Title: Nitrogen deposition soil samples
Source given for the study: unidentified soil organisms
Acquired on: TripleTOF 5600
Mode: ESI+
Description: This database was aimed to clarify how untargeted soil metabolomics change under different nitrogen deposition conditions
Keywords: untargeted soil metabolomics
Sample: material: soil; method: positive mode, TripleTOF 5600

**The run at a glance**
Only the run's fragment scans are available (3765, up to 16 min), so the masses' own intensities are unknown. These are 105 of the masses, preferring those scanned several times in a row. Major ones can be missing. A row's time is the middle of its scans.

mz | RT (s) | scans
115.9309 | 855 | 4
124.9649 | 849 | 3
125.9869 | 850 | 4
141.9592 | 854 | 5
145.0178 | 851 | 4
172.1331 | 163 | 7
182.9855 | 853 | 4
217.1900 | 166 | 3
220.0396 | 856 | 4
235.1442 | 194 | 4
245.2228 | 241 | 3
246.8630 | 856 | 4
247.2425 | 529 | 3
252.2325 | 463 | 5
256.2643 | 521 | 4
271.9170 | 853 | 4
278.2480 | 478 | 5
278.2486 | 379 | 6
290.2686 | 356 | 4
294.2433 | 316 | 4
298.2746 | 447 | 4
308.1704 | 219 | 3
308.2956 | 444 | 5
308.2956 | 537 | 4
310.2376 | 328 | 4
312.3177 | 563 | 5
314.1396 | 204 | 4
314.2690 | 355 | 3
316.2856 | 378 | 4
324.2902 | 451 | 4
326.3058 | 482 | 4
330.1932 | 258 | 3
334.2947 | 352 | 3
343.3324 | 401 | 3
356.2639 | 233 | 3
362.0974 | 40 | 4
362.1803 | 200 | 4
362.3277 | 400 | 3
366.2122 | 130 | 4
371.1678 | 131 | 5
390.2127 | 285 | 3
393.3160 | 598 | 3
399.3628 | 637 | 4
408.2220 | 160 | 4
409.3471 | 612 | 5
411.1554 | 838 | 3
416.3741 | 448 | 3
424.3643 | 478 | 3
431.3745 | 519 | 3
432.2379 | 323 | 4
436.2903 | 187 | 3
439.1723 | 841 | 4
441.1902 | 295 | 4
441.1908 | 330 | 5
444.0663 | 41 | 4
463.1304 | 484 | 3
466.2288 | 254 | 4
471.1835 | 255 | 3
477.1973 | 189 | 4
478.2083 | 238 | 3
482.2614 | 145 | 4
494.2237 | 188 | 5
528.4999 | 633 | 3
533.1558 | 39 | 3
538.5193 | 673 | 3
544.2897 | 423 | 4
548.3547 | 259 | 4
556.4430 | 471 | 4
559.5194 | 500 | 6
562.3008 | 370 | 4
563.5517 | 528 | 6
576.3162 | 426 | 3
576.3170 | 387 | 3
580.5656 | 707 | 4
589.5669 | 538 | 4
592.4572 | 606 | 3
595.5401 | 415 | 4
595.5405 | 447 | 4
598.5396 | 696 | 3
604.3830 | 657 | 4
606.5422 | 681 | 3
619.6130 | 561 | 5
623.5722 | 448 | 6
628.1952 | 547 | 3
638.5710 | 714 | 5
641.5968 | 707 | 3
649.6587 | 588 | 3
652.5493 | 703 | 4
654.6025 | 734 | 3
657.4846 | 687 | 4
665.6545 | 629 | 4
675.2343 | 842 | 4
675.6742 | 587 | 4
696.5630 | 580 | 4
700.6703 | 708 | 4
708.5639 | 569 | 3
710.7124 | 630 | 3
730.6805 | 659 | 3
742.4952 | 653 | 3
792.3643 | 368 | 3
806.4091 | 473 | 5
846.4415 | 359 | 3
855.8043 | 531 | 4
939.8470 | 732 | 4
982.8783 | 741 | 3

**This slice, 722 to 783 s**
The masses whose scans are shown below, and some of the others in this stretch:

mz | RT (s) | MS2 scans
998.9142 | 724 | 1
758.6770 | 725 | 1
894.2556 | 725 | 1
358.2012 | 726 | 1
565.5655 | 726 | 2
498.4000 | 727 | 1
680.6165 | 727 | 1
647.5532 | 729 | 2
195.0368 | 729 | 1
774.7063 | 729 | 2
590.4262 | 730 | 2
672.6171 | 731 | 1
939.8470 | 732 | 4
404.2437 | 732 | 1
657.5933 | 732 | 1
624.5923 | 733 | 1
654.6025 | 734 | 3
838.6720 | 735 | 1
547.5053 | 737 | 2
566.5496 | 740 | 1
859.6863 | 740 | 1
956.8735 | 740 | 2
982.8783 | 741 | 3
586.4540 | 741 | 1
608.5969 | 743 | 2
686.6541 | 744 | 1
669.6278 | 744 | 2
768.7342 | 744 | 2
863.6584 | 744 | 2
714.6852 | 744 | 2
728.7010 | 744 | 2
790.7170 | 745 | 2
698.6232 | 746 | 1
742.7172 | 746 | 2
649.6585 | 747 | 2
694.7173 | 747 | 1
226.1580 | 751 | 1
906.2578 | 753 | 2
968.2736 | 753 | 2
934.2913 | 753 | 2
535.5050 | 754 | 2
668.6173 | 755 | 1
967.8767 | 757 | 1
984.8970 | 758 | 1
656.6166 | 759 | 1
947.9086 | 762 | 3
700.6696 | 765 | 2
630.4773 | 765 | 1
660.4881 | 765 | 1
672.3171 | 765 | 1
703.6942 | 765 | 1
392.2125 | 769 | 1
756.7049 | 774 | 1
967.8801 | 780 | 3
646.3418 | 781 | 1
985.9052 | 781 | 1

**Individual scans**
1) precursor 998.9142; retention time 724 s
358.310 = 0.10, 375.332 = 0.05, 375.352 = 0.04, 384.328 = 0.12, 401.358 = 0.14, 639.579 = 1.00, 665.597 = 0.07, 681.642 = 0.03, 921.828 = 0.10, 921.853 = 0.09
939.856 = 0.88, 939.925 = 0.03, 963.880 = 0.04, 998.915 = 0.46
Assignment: Ion formula probably C64H120NO6+. A better scan would help confirm this.
Fragment ions:
  358.310: C24H40NO+
  384.328: C26H42NO+
  921.828: C61H109O5+
  998.915: C64H120NO6+ (precursor)

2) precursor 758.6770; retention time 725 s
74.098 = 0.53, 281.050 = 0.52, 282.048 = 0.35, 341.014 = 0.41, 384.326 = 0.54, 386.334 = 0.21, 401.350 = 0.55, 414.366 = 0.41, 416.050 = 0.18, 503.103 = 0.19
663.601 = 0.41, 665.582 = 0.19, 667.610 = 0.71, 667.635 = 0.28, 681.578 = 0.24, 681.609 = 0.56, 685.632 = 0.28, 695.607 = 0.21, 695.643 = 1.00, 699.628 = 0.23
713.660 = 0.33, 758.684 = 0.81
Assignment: Neutral losses: CH3NO to 713.660, C3H9NO2 to 667.610. No formula scored well. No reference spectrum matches.

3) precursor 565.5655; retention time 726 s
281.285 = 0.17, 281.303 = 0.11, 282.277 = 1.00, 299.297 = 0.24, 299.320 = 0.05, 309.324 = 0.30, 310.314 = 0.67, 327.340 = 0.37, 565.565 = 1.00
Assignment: Likely N-[2-(hexadecanoylamino)ethyl]octadecanamide, CCCCCCCCCCCCCCCCCC(=O)NCCNC(=O)CCCCCCCCCCCCCCC or a close isomer (C36H72N2O2, [M+H]+).
Fragment ions:
  281.285: C19H37O+
  282.277: C18H36NO+
  299.297: C19H39O2+
  309.324: C20H41N2+
  310.314: C20H40NO+
  327.340: C20H43N2O+
  565.565: C36H73N2O2+ (precursor)

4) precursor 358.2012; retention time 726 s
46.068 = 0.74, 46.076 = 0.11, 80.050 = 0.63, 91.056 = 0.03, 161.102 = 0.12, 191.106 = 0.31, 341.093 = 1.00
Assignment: Ion formula probably C21H28NO4+. Much of the strong signal is not assigned to this ion.

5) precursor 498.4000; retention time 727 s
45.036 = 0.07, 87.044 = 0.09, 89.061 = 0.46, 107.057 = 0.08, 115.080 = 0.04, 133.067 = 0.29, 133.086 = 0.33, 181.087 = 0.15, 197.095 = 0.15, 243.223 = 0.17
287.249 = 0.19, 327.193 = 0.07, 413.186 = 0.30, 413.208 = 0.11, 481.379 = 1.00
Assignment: By mass alone: 89.061 C4H9O2+, 87.044 C4H7O2+. Often a marker: 89.061 (polyethylene glycol unit); isomers are possible. No formula scored well. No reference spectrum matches.

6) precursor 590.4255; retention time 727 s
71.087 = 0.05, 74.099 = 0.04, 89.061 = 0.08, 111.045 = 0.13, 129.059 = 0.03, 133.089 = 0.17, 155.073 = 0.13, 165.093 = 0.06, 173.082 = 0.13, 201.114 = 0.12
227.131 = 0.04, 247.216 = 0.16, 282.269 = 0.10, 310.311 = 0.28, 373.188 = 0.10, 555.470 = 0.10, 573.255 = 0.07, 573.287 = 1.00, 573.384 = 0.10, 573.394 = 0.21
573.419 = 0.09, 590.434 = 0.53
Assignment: By mass alone: 111.045 C6H7O2+, 89.061 C4H9O2+. No formula scored well. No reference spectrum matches.

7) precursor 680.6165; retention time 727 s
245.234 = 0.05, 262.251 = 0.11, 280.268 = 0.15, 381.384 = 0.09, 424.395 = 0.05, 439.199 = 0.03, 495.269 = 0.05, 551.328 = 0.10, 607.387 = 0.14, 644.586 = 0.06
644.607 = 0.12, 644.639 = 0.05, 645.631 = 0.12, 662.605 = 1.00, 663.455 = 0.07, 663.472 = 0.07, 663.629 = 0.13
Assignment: Likely the lipid Cer 42:2;O4 (C42H81NO5, [M+H]+).
Fragment ions:
  262.251: C18H32N+
  662.605: C42H80NO4+ (H2O lost)

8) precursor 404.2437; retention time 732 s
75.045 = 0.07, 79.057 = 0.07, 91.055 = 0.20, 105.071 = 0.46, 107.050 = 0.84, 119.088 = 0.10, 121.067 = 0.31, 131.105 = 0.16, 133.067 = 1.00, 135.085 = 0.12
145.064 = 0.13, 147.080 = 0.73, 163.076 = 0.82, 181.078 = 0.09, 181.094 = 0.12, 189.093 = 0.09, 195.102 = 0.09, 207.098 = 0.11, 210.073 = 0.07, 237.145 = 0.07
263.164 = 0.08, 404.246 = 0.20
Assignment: Ion C23H34NO5+, likely [M+H]+ of C23H33NO5; structure open.
Fragment ions:
  75.045: C3H7O2+
  91.055: C7H7+
  105.071: C8H9+
  107.050: C7H7O+
  133.067: C9H9O+
  145.064: C10H9O+
  147.080: C10H11O+
  163.076: C10H11O2+
  189.093: C12H13O2+
  195.102: C11H15O3+
  263.164: C16H23O3+
  404.246: C23H34NO5+ (precursor)

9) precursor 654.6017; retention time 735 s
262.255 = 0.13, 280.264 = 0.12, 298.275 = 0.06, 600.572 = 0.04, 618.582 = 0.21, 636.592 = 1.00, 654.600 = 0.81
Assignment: The ion is C40H80NO5+.
Fragment ions:
  262.255: C18H32N+
  280.264: C18H34NO+
  298.275: C18H36NO2+
  618.582: C40H76NO3+ (2 H2O lost)
  636.592: C40H78NO4+ (H2O lost)
  654.600: C40H80NO5+ (precursor)

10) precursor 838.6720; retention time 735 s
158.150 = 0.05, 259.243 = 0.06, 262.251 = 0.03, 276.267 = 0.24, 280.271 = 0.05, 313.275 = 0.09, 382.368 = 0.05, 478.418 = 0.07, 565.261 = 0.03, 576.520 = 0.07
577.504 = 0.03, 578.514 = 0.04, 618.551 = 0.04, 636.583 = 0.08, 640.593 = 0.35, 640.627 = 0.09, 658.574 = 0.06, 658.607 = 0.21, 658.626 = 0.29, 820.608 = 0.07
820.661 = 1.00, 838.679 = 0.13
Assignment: Ion C49H92NO9+, likely [M+H]+ of C49H91NO9; structure open.
Fragment ions:
  259.243: C19H31+
  276.267: C19H34N+
  313.275: C19H37O3+
  382.368: C24H48NO2+
  576.520: C33H70NO6+
  578.514: C36H68NO4+
  640.593: C39H78NO5+
  640.627: C40H82NO4+
  658.574: C42H76NO4+
  658.626: C47H80N+
  820.661: C49H90NO8+ (H2O lost)
  838.679: C49H92NO9+ (precursor)

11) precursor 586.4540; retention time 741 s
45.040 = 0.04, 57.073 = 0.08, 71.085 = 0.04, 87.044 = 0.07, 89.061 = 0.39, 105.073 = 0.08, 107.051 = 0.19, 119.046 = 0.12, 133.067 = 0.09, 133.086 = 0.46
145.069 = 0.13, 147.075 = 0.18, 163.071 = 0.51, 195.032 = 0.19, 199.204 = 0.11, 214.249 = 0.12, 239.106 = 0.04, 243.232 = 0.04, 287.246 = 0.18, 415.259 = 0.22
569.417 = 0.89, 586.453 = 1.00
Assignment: Ion formula probably C29H64NO10+.

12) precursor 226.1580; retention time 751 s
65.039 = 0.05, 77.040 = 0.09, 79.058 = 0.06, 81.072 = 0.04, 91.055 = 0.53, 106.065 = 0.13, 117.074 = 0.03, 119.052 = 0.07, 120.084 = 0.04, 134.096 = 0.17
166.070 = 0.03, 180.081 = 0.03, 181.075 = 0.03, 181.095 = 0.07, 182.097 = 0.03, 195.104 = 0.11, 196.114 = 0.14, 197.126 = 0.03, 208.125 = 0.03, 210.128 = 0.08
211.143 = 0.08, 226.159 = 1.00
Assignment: Ion formula probably C16H20N+.
Fragment ions:
  65.039: C5H5+
  77.040: C6H5+
  91.055: C7H7+
  106.065: C7H8N+
  134.096: C9H12N+ (C7H8 lost)
  196.114: C14H14N+ (C2H6 lost)
  210.128: C15H16N+ (CH4 lost)
  226.159: C16H20N+ (precursor)

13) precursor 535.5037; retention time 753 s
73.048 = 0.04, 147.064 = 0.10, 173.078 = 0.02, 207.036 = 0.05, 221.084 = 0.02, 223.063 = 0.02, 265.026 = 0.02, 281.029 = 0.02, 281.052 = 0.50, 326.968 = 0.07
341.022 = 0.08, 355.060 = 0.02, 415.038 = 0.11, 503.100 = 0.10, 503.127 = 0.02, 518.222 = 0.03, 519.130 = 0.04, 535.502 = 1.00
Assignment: Reads as siloxane background ion.

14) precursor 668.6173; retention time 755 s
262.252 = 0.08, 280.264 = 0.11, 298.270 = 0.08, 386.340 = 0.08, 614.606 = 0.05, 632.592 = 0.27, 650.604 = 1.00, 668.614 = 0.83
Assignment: Ion C41H82NO5+, likely [M+H]+ of C41H81NO5; structure open.
Fragment ions:
  262.252: C18H32N+
  280.264: C18H34NO+
  614.606: C38H80NO4+ (C3H2O lost)
  650.604: C41H80NO4+ (H2O lost)
  668.614: C41H82NO5+ (precursor)

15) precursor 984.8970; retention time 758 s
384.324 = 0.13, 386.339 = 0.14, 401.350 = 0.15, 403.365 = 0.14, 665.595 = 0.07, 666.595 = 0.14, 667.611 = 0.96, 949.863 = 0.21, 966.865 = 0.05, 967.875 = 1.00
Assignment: Neutral losses: NH3 to 967.875, H2O + NH3 to 949.863. No formula scored well. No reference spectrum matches.

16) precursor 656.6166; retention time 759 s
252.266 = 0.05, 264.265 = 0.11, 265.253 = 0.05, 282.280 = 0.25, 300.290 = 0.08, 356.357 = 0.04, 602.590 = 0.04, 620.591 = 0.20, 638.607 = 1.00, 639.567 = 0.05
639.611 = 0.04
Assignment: A weak lead: Cer 40:0;O4, C40H81NO5, [M+H]+.
Fragment ions:
  265.253: C18H33O+
  282.280: C18H36NO+
  300.290: C18H38NO2+
  638.607: C40H80NO4+ (H2O lost)

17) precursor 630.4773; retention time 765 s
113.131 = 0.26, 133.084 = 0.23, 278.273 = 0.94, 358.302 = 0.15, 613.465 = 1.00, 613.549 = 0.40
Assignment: Ion formula probably C31H68NO11+. A better scan would help confirm this.

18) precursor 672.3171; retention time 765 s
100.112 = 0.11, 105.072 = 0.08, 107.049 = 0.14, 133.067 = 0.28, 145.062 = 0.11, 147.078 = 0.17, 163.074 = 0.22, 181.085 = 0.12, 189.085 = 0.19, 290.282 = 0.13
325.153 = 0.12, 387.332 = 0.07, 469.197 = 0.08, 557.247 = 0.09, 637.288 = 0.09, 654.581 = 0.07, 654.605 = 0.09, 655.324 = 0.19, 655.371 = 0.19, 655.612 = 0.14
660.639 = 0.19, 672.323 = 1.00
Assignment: By mass alone: 100.112 C6H14N+. No formula scored well. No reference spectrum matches.

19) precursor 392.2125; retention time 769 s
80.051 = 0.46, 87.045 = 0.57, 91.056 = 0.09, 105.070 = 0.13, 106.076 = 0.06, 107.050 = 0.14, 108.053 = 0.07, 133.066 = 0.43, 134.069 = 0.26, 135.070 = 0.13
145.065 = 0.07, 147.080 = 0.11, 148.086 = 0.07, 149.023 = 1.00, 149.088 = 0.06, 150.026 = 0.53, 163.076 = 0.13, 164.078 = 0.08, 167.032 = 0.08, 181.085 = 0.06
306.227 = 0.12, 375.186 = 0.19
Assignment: Neutral losses: NH3 to 375.186. By mass alone: 105.070 C8H9+, 87.045 C4H7O2+, 80.051 C5H6N+. No formula scored well. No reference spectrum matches.

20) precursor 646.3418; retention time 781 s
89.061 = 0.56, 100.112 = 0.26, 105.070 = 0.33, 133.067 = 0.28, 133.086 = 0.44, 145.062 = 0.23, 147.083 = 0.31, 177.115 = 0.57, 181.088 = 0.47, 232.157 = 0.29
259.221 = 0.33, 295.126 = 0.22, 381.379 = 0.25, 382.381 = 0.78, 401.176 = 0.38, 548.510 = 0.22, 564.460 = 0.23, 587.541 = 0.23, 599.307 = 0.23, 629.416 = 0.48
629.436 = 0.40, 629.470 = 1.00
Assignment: By mass alone: 105.070 C8H9+, 100.112 C6H14N+, 89.061 C4H9O2+. Often a marker: 89.061 (polyethylene glycol unit); isomers are possible. No formula scored well. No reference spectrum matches.

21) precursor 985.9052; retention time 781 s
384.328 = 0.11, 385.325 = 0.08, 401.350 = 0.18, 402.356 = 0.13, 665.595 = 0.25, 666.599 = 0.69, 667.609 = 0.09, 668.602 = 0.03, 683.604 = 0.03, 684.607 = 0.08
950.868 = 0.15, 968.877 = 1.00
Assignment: Ion formula probably C59H122N2O6P+.
Fragment ions:
  384.328: C26H42NO+
  665.595: C37H82N2O5P+
  684.607: C41H83NO4P+
  950.868: C59H117NO5P+ (H2O + NH3 lost)
  968.877: C59H119NO6P+ (NH3 lost)

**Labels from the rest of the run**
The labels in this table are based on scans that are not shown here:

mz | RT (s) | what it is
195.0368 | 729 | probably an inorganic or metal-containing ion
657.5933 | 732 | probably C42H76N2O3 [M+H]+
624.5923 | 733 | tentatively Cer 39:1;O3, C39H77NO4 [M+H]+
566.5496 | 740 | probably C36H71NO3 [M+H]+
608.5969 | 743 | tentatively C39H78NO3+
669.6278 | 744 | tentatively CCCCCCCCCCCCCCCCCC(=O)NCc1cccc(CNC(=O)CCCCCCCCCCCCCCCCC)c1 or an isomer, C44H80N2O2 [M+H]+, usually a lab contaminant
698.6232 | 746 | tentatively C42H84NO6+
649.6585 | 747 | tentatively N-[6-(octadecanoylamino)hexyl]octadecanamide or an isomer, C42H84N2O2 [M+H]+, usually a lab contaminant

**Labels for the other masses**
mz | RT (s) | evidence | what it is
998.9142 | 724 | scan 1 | tentatively C64H120NO6+
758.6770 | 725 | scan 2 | unknown
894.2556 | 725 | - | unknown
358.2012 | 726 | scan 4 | tentatively C21H28NO4+ (the spectrum may be mixed)
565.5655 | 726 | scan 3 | likely N-[2-(hexadecanoylamino)ethyl]octadecanamide or an isomer, C36H72N2O2 [M+H]+, usually a lab contaminant
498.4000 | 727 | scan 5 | unknown
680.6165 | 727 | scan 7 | likely Cer 42:2;O4, C42H81NO5 [M+H]+
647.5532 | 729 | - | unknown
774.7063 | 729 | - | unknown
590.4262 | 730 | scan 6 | unknown
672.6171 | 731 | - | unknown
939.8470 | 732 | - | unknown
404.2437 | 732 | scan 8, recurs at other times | probably C23H33NO5 [M+H]+ (perhaps background, or a peak's tail)
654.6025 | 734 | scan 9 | C40H80NO5+
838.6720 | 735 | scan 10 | probably C49H91NO9 [M+H]+
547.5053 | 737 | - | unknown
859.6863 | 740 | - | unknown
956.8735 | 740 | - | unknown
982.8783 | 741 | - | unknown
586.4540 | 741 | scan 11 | tentatively C29H64NO10+
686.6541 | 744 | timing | probably [M+NH4]+ of the molecule that gives 669.6278 (C44H80N2O2), usually a lab contaminant
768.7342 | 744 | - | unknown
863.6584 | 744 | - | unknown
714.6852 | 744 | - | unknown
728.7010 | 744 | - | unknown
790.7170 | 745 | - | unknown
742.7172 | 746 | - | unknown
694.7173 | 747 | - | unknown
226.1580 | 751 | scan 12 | tentatively C16H20N+
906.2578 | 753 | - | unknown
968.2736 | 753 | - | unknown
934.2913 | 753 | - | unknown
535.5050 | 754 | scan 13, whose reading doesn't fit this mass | unknown
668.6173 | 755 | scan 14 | probably C41H81NO5 [M+H]+
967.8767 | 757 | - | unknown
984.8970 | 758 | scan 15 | unknown
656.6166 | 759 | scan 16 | tentatively Cer 40:0;O4, C40H81NO5 [M+H]+
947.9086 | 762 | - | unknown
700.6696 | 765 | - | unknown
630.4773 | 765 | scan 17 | tentatively C31H68NO11+
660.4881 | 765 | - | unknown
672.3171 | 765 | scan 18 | unknown
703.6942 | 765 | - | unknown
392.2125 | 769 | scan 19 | unknown
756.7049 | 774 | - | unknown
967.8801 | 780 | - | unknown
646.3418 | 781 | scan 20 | unknown
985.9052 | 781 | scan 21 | tentatively C59H122N2O6P+

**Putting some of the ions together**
- At 744 s, 2 masses probably come from one molecule, tentatively CCCCCCCCCCCCCCCCCC(=O)NCc1cccc(CNC(=O)CCCCCCCCCCCCCCCCC)c1 or an isomer (C44H80N2O2), usually a lab contaminant: 669.6278 [M+H]+ and 686.6541 [M+NH4]+.